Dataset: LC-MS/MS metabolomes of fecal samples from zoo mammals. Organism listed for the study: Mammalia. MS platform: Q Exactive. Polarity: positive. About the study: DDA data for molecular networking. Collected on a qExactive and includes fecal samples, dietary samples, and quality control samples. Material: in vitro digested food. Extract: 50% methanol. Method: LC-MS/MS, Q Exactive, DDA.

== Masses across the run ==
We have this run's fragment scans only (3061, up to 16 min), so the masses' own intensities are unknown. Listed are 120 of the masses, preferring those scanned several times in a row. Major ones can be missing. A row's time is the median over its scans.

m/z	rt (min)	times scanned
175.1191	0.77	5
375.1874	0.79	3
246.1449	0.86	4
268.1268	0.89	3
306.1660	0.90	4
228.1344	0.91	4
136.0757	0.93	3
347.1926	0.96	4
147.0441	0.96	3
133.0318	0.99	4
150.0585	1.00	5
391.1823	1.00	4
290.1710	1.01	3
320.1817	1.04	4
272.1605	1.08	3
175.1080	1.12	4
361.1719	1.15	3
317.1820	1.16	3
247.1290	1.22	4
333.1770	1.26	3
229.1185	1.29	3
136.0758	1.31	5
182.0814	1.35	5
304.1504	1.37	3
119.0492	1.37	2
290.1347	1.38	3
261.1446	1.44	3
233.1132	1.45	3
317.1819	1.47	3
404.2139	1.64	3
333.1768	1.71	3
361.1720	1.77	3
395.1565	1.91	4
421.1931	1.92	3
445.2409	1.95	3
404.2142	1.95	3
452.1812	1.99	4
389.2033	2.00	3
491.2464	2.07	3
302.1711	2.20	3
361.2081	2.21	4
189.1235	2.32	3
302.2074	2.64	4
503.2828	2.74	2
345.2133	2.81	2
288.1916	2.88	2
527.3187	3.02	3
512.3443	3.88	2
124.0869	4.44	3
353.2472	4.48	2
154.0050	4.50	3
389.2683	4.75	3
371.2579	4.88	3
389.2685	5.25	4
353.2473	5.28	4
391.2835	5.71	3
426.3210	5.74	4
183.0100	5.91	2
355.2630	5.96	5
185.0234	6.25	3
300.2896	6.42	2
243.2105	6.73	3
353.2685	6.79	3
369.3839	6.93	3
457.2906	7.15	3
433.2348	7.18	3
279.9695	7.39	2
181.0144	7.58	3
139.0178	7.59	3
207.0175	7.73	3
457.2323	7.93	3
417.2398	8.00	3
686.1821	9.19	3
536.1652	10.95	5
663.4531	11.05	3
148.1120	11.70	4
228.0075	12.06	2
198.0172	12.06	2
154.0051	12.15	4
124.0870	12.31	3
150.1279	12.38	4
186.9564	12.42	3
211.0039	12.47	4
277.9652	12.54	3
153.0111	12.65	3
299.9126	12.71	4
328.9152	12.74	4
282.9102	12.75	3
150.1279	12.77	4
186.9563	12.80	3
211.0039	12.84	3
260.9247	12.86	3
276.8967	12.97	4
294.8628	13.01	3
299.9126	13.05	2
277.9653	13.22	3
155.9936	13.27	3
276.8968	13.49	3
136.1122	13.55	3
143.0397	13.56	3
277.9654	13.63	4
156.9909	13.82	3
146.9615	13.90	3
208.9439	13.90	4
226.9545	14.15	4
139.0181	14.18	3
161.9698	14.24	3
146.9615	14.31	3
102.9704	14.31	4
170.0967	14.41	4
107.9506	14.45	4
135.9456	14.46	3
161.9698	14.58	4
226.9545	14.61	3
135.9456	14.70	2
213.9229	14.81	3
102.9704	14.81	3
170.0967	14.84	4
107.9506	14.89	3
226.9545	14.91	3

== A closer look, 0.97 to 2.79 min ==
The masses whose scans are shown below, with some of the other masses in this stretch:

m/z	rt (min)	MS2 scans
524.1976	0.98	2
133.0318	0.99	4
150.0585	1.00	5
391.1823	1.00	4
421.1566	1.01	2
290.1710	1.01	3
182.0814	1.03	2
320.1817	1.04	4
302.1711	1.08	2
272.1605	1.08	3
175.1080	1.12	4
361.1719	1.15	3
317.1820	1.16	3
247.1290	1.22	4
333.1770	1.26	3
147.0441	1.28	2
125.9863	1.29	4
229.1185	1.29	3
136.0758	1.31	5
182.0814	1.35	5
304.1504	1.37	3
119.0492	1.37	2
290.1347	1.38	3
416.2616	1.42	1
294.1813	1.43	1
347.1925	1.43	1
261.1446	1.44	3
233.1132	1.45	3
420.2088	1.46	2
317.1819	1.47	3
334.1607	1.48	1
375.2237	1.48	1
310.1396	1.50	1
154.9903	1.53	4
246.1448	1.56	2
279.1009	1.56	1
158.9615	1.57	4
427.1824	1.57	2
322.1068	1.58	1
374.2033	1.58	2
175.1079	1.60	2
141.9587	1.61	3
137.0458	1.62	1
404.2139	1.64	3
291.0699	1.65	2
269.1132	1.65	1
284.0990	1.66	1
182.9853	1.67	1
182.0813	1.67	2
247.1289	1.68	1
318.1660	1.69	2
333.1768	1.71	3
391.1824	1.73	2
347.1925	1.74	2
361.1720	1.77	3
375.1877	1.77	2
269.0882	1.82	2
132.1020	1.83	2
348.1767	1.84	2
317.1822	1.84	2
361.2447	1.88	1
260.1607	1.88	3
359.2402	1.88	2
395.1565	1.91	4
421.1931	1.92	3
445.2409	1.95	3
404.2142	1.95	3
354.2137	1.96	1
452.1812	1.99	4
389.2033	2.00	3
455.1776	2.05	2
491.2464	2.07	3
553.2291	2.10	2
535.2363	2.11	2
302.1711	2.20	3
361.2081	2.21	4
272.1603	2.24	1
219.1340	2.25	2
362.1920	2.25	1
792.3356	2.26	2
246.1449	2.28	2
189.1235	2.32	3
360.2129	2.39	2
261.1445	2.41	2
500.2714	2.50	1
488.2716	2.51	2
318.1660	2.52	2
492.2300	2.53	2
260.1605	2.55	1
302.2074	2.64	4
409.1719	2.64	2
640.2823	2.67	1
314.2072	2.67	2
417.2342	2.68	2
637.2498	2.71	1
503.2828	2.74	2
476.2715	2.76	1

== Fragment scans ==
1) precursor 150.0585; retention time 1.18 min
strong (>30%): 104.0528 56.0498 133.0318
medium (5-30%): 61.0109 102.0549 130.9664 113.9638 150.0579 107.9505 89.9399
Ion formula C5H12NO2S+; adduct and structure open. (p = 1.00). Class: Carboxylic acids and derivatives. Possibly formed in the source.
Fragment ions: 56.0498 C3H6N+ | 61.0109 C2H5S+ | 102.0549 C4H8NO2+ | 104.0528 C4H10NS+ | 133.0318 C5H9O2S+ | 150.0579 C5H12NO2S+ precursor

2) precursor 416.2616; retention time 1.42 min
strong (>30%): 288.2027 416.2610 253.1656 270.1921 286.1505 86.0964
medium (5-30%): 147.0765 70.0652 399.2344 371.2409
[M+H]+ of C17H33N7O5; a weak lead is Ile-Arg-Gln, CCC(C)C(N)C(=O)NC(CCCN=C(N)N)C(=O)NC(CCC(N)=O)C(=O)O or something close to it. (p = 0.50).
Fragment ions: 70.0652 C4H8N+ | 86.0964 C5H12N+ | 147.0765 C5H11N2O3+ | 253.1656 C12H21N4O2+ | 270.1921 C12H24N5O2+ | 286.1505 C11H20N5O4+ | 288.2027 C12H26N5O3+ | 371.2409 C16H31N6O4+ | 399.2344 C17H31N6O5+ | 416.2610 C17H34N7O5+ precursor

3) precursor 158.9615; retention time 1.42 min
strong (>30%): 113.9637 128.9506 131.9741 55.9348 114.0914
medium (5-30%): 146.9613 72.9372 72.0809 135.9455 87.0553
Reads as salt cluster ion. (p = 0.80)

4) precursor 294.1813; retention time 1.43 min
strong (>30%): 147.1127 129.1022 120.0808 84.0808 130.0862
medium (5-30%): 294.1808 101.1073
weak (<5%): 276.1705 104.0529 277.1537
Likely phenylalanyllysine, NCCCCC(NC(=O)C(N)Cc1ccccc1)C(=O)O or a close isomer (C15H23N3O3, [M+H]+). (p = 0.73).
Fragment ions: 84.0808 C5H10N+ | 101.1073 C5H13N2+ | 120.0808 C8H10N+ | 129.1022 C6H13N2O+ | 130.0862 C6H12NO2+ | 147.1127 C6H15N2O2+ | 276.1705 C15H22N3O2+ | 277.1537 C15H21N2O3+ | 294.1808 C15H24N3O3+ precursor

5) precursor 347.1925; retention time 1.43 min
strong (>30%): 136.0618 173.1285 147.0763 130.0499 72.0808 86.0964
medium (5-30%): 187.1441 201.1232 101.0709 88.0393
Ion formula C14H27N4O6+; adduct and structure open. (p = 1.00).
Fragment ions: 72.0808 C4H10N+ | 86.0964 C5H12N+ | 88.0393 C3H6NO2+ | 101.0709 C4H9N2O+ | 130.0499 C5H8NO3+ | 147.0763 C5H11N2O3+ | 173.1285 C8H17N2O2+ | 187.1441 C9H19N2O2+ | 201.1232 C9H17N2O3+

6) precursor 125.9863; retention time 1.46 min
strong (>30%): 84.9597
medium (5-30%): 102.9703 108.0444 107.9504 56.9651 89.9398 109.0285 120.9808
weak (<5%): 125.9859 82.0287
Reads as calcium adduct ion (CaC3H4NO2+). (p = 0.65)

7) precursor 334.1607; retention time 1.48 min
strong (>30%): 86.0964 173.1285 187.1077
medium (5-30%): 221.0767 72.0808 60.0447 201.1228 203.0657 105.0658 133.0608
C13H24N3O7+; most likely C13H23N3O7 as [M+H]+. No structure assigned. (p = 0.99).
Candidates for C13H23N3O7 [M+H]+, with the chance of each: Ile-Ser-Asp, CCC(C)C(N)C(=O)NC(CO)C(=O)NC(CC(=O)O)C(=O)O: 0.04 | Ile-Asp-Ser, CCC(C)C(N)C(=O)NC(CC(=O)O)C(=O)NC(CO)C(=O)O: 0.03 | Leu-Ser-Asp, CC(C)CC(N)C(=O)NC(CO)C(=O)NC(CC(=O)O)C(=O)O: 0.03 | something else: 0.90
Fragment ions: 60.0447 C2H6NO+ | 72.0808 C4H10N+ | 86.0964 C5H12N+ | 105.0658 C3H9N2O2+ | 133.0608 C4H9N2O3+ | 173.1285 C8H17N2O2+ | 187.1077 C8H15N2O3+ | 201.1228 C9H17N2O3+ | 203.0657 C7H11N2O5+ | 221.0767 C7H13N2O6+

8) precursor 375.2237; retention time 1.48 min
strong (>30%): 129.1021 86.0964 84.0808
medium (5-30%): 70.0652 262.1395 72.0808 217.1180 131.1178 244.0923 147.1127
[M+H]+ of C16H30N4O6; a weak lead is Asp-Lys-Leu, CC(C)CC(NC(=O)C(CCCCN)NC(=O)C(N)CC(=O)O)C(=O)O or something close to it. (p = 0.52).
Fragment ions: 70.0652 C4H8N+ | 72.0808 C4H10N+ | 84.0808 C5H10N+ | 86.0964 C5H12N+ | 129.1021 C6H13N2O+ | 131.1178 C6H15N2O+ | 147.1127 C6H15N2O2+ | 217.1180 C9H17N2O4+ | 244.0923 C9H14N3O5+ | 262.1395 C10H20N3O5+

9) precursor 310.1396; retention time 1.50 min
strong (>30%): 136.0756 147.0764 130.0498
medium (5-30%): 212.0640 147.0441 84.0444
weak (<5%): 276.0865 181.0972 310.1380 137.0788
Likely tyrosylglutamine, NC(=O)CCC(NC(=O)C(N)Cc1ccc(O)cc1)C(=O)O or a close isomer (C14H19N3O5, [M+H]+). (p = 0.77).
Fragment ions: 84.0444 C4H6NO+ | 130.0498 C5H8NO3+ | 136.0756 C8H10NO+ | 147.0441 C9H7O2+ | 147.0764 C5H11N2O3+ | 181.0972 C9H13N2O2+ | 310.1380 C14H20N3O5+ precursor

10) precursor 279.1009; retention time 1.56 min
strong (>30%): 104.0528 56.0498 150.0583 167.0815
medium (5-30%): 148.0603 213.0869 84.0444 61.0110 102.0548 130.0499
C10H19N2O5S+; most likely C10H18N2O5S as [M+H]+. No structure assigned. (p = 1.00).
Fragment ions: 56.0498 C3H6N+ | 61.0110 C2H5S+ | 84.0444 C4H6NO+ | 102.0548 C4H8NO2+ | 104.0528 C4H10NS+ | 130.0499 C5H8NO3+ | 148.0603 C5H10NO4+ | 150.0583 C5H12NO2S+ | 167.0815 C8H11N2O2+ | 213.0869 C9H13N2O4+

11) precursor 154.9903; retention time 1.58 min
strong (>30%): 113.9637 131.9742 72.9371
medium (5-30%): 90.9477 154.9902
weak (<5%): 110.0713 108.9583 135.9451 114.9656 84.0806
Reads as inorganic or metal-containing ion. (p = 0.80)

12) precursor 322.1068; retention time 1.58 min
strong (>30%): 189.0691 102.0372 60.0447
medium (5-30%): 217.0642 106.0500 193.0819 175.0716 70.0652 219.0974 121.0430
C11H20N3O6S+; most likely C11H19N3O6S as [M+H]+. No structure assigned. (p = 0.82).
Candidates for C11H19N3O6S [M+H]+, with the chance of each: NC(CS)C(=O)N1CC(O)CC1C(=O)NC(CO)C(=O)O (in silico): 0.07 | CC(C)(NC(=O)C(CS)NC=O)C(=O)NC(CO)C(=O)O (in silico): 0.07 | something else: 0.86
Fragment ions: 60.0447 C2H6NO+ | 70.0652 C4H8N+ | 102.0372 C4H8NS+ | 106.0500 C3H8NO3+ | 121.0430 C3H9N2OS+ | 175.0716 C6H11N2O4+ | 189.0691 C7H13N2O2S+ | 193.0819 C6H13N2O5+ | 217.0642 C8H13N2O3S+ | 219.0974 C8H15N2O5+

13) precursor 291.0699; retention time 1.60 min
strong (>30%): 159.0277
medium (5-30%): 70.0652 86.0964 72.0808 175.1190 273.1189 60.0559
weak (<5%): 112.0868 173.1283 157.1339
[M+Na]+ of C10H12N4O5; a weak lead is Inosine, O=c1nc[nH]c2c1ncn2C1OC(CO)C(O)C1O or something close to it. (p = 0.70).
Candidates for C10H12N4O5 [M+Na]+, with the chance of each: Inosine, O=c1nc[nH]c2c1ncn2C1OC(CO)C(O)C1O: 0.45 | something else: 0.55
Fragment ions: 70.0652 C4H8N+ | 72.0808 C4H10N+ | 112.0868 C5H10N3+ | 159.0277 C5H4N4NaO+

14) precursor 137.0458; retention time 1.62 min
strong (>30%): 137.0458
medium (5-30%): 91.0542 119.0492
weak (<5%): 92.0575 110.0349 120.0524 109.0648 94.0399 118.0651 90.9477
Ion formula C5H5N4O+; adduct and structure open.

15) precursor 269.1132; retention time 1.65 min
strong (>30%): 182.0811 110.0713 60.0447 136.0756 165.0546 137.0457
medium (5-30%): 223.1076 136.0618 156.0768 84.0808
[M+H]+ of C12H16N2O5; a weak lead is Ser-Tyr, NC(CO)C(=O)NC(Cc1ccc(O)cc1)C(=O)O or something close to it. (p = 0.56).
Fragment ions: 60.0447 C2H6NO+ | 84.0808 C5H10N+ | 136.0756 C8H10NO+ | 165.0546 C9H9O3+ | 182.0811 C9H12NO3+ | 223.1076 C11H15N2O3+

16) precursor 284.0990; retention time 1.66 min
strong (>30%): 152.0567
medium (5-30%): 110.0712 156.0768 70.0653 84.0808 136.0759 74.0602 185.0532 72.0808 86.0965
Tentatively Guanosine, Nc1nc2c(ncn2C2OC(CO)C(O)C2O)c(=O)[nH]1 (C10H13N5O5, [M+H]+). (p = 0.63).
Candidates for C10H13N5O5 [M+H]+, with the chance of each: Guanosine, Nc1nc2c(ncn2C2OC(CO)C(O)C2O)c(=O)[nH]1: 0.63 | something else: 0.37
Fragment ions: 70.0653 C4H8N+ | 72.0808 C4H10N+ | 74.0602 C3H8NO+ | 84.0808 C5H10N+ | 110.0712 C5H8N3+ | 136.0759 C8H10NO+ | 152.0567 C5H6N5O+ | 156.0768 C6H10N3O2+

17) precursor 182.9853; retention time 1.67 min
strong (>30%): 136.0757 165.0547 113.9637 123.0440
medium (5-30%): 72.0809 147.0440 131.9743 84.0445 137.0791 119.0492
Reads as iron adduct ion (FeC5H7N2O2+). A better scan would help confirm this. (p = 0.76)

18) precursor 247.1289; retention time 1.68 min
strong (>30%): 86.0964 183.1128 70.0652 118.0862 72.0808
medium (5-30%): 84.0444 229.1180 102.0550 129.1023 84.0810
[M+H]+ of C10H18N2O5; a weak lead is H-glu-val-oh, CC(C)C(NC(=O)C(N)CCC(=O)O)C(=O)O or something close to it. (p = 0.52).
Candidates for C10H18N2O5 [M+H]+, with the chance of each: H-glu-val-oh, CC(C)C(NC(=O)C(N)CCC(=O)O)C(=O)O: 0.42 | gamma-glutamylvaline, CC(C)C(NC(=O)CCC(N)C(=O)O)C(=O)O: 0.11 | something else: 0.47
Fragment ions: 70.0652 C4H8N+ | 72.0808 C4H10N+ | 84.0444 C4H6NO+ | 84.0810 C5H10N+ | 86.0964 C5H12N+ | 102.0550 C4H8NO2+ | 118.0862 C5H12NO2+ | 129.1023 C6H13N2O+ | 183.1128 C9H15N2O2+ | 229.1180 C10H17N2O4+

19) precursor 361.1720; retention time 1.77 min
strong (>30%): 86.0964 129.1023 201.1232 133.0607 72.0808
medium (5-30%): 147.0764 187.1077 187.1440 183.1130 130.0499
C14H25N4O7+; most likely C14H24N4O7 as [M+H]+. No structure assigned. (p = 0.97).
Candidates for C14H24N4O7 [M+H]+, with the chance of each: Glu-Val-Asn, CC(C)C(NC(=O)C(N)CCC(=O)O)C(=O)NC(CC(N)=O)C(=O)O: 0.09 | Glu-Asn-Val, CC(C)C(NC(=O)C(CC(N)=O)NC(=O)C(N)CCC(=O)O)C(=O)O: 0.03 | something else: 0.88
Fragment ions: 72.0808 C4H10N+ | 86.0964 C5H12N+ | 129.1023 C6H13N2O+ | 130.0499 C5H8NO3+ | 133.0607 C4H9N2O3+ | 147.0764 C5H11N2O3+ | 183.1130 C9H15N2O2+ | 187.1077 C8H15N2O3+ | 187.1440 C9H19N2O2+ | 201.1232 C9H17N2O3+

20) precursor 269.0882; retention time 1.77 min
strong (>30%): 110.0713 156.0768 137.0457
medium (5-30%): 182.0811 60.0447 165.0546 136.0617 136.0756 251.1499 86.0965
Tentatively Inosine, O=c1nc[nH]c2c1ncn2C1OC(CO)C(O)C1O (C10H12N4O5, [M+H]+). (p = 0.65). Class: Purine nucleosides.
Candidates for C10H12N4O5 [M+H]+, with the chance of each: Inosine, O=c1nc[nH]c2c1ncn2C1OC(CO)C(O)C1O: 0.65 | Allopurinol riboside, OCC1OC(n2ncc3c(O)ncnc32)C(O)C1O: 0.04 | something else: 0.31
Fragment ions: 60.0447 C2H6NO+ | 110.0713 C5H8N3+ | 136.0756 C8H10NO+ | 137.0457 C5H5N4O+ | 156.0768 C6H10N3O2+ | 182.0811 C9H12NO3+

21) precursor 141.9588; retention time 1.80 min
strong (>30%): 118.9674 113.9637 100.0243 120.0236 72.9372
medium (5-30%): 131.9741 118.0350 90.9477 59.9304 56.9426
Reads as inorganic or metal-containing ion. (p = 0.80)

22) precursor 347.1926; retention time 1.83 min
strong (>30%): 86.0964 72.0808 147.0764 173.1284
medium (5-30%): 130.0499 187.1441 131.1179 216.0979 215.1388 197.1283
C14H27N4O6+; most likely C14H26N4O6 as [M+H]+. No structure assigned. (p = 0.94).
Candidates for C14H26N4O6 [M+H]+, with the chance of each: Leu-Ser-Gln, CC(C)CC(N)C(=O)NC(CO)C(=O)NC(CCC(N)=O)C(=O)O: 0.08 | Ser-Leu-Gln, CC(C)CC(NC(=O)C(N)CO)C(=O)NC(CCC(N)=O)C(=O)O: 0.06 | something else: 0.86
Fragment ions: 72.0808 C4H10N+ | 86.0964 C5H12N+ | 130.0499 C5H8NO3+ | 131.1179 C6H15N2O+ | 147.0764 C5H11N2O3+ | 173.1284 C8H17N2O2+ | 187.1441 C9H19N2O2+ | 197.1283 C10H17N2O2+ | 215.1388 C10H19N2O3+ | 216.0979 C8H14N3O4+

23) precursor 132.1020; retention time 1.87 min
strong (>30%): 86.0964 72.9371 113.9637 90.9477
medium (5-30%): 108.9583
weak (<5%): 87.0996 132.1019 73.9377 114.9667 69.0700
Ion formula C6H14NO2+; adduct and structure open. Possibly formed in the source. Some main peaks are unassigned, so the spectrum may be mixed.

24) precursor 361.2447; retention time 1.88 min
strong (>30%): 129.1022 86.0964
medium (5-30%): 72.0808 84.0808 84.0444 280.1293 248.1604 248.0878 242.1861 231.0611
C16H33N4O5+; most likely C16H32N4O5 as [M+H]+. No structure assigned. (p = 0.91).
Fragment ions: 72.0808 C4H10N+ | 84.0444 C4H6NO+ | 84.0808 C5H10N+ | 86.0964 C5H12N+ | 129.1022 C6H13N2O+ | 242.1861 C12H24N3O2+ | 248.1604 C10H22N3O4+

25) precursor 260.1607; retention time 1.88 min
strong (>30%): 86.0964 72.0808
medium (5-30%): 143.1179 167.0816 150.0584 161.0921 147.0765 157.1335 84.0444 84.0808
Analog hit: Leu-Glu | CC(C)CC(N)C(=O)NC(CCC(=O)O)C(=O)O | [M+H]+ | delta -0.9840 | +HN -O. (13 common, 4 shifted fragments) That gives C11H21N3O4 ([M+H]+). Treat the relationship as a lead only.
Fragment ions: 72.0808 C4H10N+ | 84.0444 C4H6NO+ | 84.0808 C5H10N+ | 86.0964 C5H12N+ | 143.1179 C7H15N2O+ | 147.0765 C5H11N2O3+ | 161.0921 C6H13N2O3+

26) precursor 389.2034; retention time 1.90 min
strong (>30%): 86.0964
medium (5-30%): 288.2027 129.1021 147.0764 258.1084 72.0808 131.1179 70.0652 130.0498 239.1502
C16H29N4O7+; most likely C16H28N4O7 as [M+H]+. No structure assigned. (p = 0.95).
Candidates for C16H28N4O7 [M+H]+, with the chance of each: Ile-Gln-Glu, CCC(C)C(N)C(=O)NC(CCC(N)=O)C(=O)NC(CCC(=O)O)C(=O)O: 0.17 | Leu-Gln-Glu, CC(C)CC(N)C(=O)NC(CCC(N)=O)C(=O)NC(CCC(=O)O)C(=O)O: 0.11 | something else: 0.72
Fragment ions: 70.0652 C4H8N+ | 72.0808 C4H10N+ | 86.0964 C5H12N+ | 129.1021 C6H13N2O+ | 130.0498 C5H8NO3+ | 131.1179 C6H15N2O+ | 147.0764 C5H11N2O3+ | 239.1502 C11H19N4O2+ | 258.1084 C10H16N3O5+

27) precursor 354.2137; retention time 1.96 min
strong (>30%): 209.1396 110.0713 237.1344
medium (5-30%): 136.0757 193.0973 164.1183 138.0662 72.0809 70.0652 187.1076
C16H28N5O4+; most likely C16H27N5O4 as [M+H]+. No structure assigned. (p = 0.99).
Fragment ions: 70.0652 C4H8N+ | 72.0809 C4H10N+ | 110.0713 C5H8N3+ | 136.0757 C8H10NO+ | 138.0662 C6H8N3O+ | 164.1183 C9H14N3+ | 187.1076 C8H15N2O3+ | 193.0973 C10H13N2O2+ | 209.1396 C10H17N4O+ | 237.1344 C11H17N4O2+

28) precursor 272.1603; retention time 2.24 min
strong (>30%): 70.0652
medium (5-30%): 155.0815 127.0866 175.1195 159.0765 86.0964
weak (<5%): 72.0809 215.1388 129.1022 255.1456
C12H22N3O4+; most likely C12H21N3O4 as [M+H]+. No structure assigned. (p = 0.99).
Fragment ions: 70.0652 C4H8N+ | 72.0809 C4H10N+ | 86.0964 C5H12N+ | 127.0866 C6H11N2O+ | 155.0815 C7H11N2O2+ | 159.0765 C6H11N2O3+

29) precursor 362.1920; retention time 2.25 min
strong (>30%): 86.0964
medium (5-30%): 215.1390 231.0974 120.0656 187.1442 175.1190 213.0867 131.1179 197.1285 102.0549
C15H28N3O7+; most likely C15H27N3O7 as [M+H]+. No structure assigned. (p = 0.96). Class: Polypeptides.
Candidates for C15H27N3O7 [M+H]+, with the chance of each: Ile-Glu-Thr, CCC(C)C(N)C(=O)NC(CCC(=O)O)C(=O)NC(C(=O)O)C(C)O: 0.25 | Leu-Glu-Thr, CC(C)CC(N)C(=O)NC(CCC(=O)O)C(=O)NC(C(=O)O)C(C)O: 0.05 | something else: 0.70
Fragment ions: 86.0964 C5H12N+ | 102.0549 C4H8NO2+ | 120.0656 C4H10NO3+ | 131.1179 C6H15N2O+ | 187.1442 C9H19N2O2+ | 197.1285 C10H17N2O2+ | 213.0867 C9H13N2O4+ | 215.1390 C10H19N2O3+ | 231.0974 C9H15N2O5+

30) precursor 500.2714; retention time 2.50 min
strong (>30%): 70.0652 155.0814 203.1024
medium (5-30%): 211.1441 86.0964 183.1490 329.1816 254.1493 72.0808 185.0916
C22H38N5O8+; most likely C22H37N5O8 as [M+H]+. No structure assigned. (p = 0.98).
Fragment ions: 70.0652 C4H8N+ | 72.0808 C4H10N+ | 86.0964 C5H12N+ | 155.0814 C7H11N2O2+ | 183.1490 C10H19N2O+ | 185.0916 C8H13N2O3+ | 203.1024 C8H15N2O4+ | 211.1441 C11H19N2O2+ | 254.1493 C12H20N3O3+ | 329.1816 C14H25N4O5+

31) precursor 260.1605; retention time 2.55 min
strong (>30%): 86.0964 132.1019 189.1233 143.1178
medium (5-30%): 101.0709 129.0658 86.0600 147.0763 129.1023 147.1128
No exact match. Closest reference: Gly-Ile, CCC(C)C(NC(=O)CN)C(=O)O ([M+H]+ 189.1234), shifted by +71.0371 (+C3H5NO). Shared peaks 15, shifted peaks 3. That gives C11H21N3O4 ([M+H]+). The scaffold is a hypothesis.
Fragment ions: 86.0600 C4H8NO+ | 86.0964 C5H12N+ | 129.1023 C6H13N2O+ | 132.1019 C6H14NO2+ | 143.1178 C7H15N2O+ | 147.1128 C6H15N2O2+ | 189.1233 C8H17N2O3+

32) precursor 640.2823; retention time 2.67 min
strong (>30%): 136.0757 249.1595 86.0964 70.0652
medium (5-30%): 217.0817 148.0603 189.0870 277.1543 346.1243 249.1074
C28H42N5O12+; most likely C28H41N5O12 as [M+H]+. No structure assigned. (p = 1.00).
Candidates for C28H41N5O12 [M+H]+, with the chance of each: CC(C)CC(NC(=O)C(N)Cc1ccc(O)cc1)C(=O)NC(CC(=O)O)C(=O)NC(C(=O)NC(CCC(=O)O)C(=O)O)C(C)O (in silico): 0.09 | CCC(C)C(NC(=O)C(N)Cc1ccc(O)cc1)C(=O)NC(CC(=O)O)C(=O)NC(C(=O)NC(CCC(=O)O)C(=O)O)C(C)O (in silico): 0.05 | something else: 0.86
Fragment ions: 70.0652 C4H8N+ | 86.0964 C5H12N+ | 136.0757 C8H10NO+ | 148.0603 C5H10NO4+ | 189.0870 C7H13N2O4+ | 217.0817 C8H13N2O5+ | 249.1074 C9H17N2O6+ | 249.1595 C14H21N2O2+ | 277.1543 C15H21N2O3+ | 346.1243 C13H20N3O8+

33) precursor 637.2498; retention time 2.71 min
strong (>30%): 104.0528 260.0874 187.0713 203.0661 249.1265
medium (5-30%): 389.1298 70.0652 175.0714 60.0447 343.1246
C24H41N6O12S+; most likely C24H40N6O12S as [M+H]+. No structure assigned. (p = 0.97).
Fragment ions: 60.0447 C2H6NO+ | 70.0652 C4H8N+ | 104.0528 C4H10NS+ | 175.0714 C6H11N2O4+ | 187.0713 C7H11N2O4+ | 203.0661 C7H11N2O5+ | 260.0874 C9H14N3O6+ | 343.1246 C13H19N4O7+ | 389.1298 C14H21N4O9+

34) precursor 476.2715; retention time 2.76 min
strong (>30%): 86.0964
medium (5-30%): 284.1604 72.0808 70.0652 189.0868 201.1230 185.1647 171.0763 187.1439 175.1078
C20H38N5O8+; most likely C20H37N5O8 as [M+H]+. No structure assigned. (p = 0.94).
Fragment ions: 70.0652 C4H8N+ | 72.0808 C4H10N+ | 86.0964 C5H12N+ | 171.0763 C7H11N2O3+ | 175.1078 C7H15N2O3+ | 185.1647 C10H21N2O+ | 187.1439 C9H19N2O2+ | 189.0868 C7H13N2O4+ | 201.1230 C9H17N2O3+ | 284.1604 C13H22N3O4+

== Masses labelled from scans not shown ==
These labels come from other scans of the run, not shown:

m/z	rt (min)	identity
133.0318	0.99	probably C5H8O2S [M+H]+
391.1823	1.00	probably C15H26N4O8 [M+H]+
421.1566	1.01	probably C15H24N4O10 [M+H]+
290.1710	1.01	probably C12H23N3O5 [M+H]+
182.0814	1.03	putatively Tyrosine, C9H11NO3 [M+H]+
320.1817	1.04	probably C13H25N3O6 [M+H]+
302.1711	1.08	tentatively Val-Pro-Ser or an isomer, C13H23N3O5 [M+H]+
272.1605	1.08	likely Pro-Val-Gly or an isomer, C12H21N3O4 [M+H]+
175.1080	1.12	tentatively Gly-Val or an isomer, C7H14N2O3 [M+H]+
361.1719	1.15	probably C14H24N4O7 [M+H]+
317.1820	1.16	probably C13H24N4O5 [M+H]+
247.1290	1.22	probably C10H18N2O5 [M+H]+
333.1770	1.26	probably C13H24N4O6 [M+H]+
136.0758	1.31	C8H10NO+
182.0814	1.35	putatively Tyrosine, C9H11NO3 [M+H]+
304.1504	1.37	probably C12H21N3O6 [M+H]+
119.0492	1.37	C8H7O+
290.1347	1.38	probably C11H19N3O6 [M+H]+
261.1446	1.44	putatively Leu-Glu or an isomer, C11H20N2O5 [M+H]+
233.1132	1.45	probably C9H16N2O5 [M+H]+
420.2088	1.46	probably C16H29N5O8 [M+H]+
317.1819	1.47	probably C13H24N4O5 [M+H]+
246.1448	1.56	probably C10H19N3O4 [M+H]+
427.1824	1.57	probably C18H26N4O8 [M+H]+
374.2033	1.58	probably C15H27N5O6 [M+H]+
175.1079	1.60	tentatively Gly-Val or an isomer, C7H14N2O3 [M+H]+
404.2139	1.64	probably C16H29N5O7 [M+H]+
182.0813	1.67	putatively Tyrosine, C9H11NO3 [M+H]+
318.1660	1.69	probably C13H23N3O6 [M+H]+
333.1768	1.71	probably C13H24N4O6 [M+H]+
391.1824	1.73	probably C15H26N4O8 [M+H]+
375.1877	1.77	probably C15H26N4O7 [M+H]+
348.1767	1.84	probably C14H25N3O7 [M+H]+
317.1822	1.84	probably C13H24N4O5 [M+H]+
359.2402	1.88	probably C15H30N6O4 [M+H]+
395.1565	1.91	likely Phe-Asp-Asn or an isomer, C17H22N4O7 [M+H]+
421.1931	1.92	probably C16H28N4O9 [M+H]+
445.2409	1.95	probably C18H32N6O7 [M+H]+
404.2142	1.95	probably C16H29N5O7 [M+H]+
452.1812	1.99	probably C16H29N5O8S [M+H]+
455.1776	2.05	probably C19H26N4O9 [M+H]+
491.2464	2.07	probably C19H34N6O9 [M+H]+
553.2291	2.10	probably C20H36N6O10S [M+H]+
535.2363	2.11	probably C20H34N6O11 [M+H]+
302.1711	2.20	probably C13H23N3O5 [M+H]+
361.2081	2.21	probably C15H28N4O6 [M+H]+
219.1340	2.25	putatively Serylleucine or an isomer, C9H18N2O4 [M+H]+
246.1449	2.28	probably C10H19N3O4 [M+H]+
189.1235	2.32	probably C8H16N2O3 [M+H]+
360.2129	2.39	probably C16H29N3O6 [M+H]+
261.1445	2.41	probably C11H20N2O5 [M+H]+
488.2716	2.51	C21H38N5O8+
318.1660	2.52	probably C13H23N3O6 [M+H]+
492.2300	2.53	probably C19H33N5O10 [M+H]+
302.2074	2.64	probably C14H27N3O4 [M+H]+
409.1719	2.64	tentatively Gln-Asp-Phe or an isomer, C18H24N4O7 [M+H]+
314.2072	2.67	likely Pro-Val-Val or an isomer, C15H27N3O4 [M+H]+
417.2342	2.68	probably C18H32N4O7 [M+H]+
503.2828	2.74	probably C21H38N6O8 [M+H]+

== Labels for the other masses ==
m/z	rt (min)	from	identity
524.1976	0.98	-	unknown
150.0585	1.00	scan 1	C5H12NO2S+
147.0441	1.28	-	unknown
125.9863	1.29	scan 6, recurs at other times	probably a calcium adduct ion (perhaps background, or a peak's tail)
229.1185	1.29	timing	probably [M+H-H2O]+ of the molecule that gives 247.1290 (C10H18N2O5)
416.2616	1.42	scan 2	tentatively Ile-Arg-Gln or an isomer, C17H33N7O5 [M+H]+
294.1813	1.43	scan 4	likely phenylalanyllysine or an isomer, C15H23N3O3 [M+H]+
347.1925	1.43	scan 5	C14H27N4O6+
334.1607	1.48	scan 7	probably C13H23N3O7 [M+H]+
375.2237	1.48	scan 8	tentatively Asp-Lys-Leu or an isomer, C16H30N4O6 [M+H]+
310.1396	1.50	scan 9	likely tyrosylglutamine or an isomer, C14H19N3O5 [M+H]+
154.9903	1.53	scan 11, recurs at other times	probably an inorganic or metal-containing ion (perhaps background, or a peak's tail)
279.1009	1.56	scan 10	probably C10H18N2O5S [M+H]+
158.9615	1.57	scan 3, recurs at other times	probably a salt cluster ion (perhaps background, or a peak's tail)
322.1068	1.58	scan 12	probably C11H19N3O6S [M+H]+
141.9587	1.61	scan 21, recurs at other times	probably an inorganic or metal-containing ion (perhaps background, or a peak's tail)
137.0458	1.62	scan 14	probably C5H5N4O+
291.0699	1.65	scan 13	tentatively Inosine or an isomer, C10H12N4O5 [M+Na]+
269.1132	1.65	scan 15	tentatively Ser-Tyr or an isomer, C12H16N2O5 [M+H]+
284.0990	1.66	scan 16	tentatively Guanosine, C10H13N5O5 [M+H]+
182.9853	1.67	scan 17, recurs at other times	probably an iron adduct ion (perhaps background, or a peak's tail)
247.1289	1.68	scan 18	tentatively H-glu-val-oh or an isomer, C10H18N2O5 [M+H]+
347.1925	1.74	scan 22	probably C14H26N4O6 [M+H]+
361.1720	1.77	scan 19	probably C14H24N4O7 [M+H]+
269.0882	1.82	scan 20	tentatively Inosine, C10H12N4O5 [M+H]+
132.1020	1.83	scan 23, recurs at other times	probably C6H14NO2+ (the spectrum may be mixed) (perhaps background, or a peak's tail)
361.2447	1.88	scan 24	probably C16H32N4O5 [M+H]+
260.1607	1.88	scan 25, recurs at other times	probably C11H21N3O4 [M+H]+ (perhaps background, or a peak's tail)
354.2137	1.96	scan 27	probably C16H27N5O4 [M+H]+
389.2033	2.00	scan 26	probably C16H28N4O7 [M+H]+
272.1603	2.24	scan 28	probably C12H21N3O4 [M+H]+
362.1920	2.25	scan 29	probably C15H27N3O7 [M+H]+
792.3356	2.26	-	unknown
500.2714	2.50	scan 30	probably C22H37N5O8 [M+H]+
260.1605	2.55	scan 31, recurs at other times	probably C11H21N3O4 [M+H]+ (perhaps background, or a peak's tail)
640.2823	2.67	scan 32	probably C28H41N5O12 [M+H]+
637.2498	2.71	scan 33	probably C24H40N6O12S [M+H]+
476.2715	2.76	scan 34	probably C20H37N5O8 [M+H]+

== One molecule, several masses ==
- At 1.22 min, 2 masses probably come from one molecule, C10H18N2O5: 247.1290 [M+H]+ and 229.1185 [M+H-H2O]+.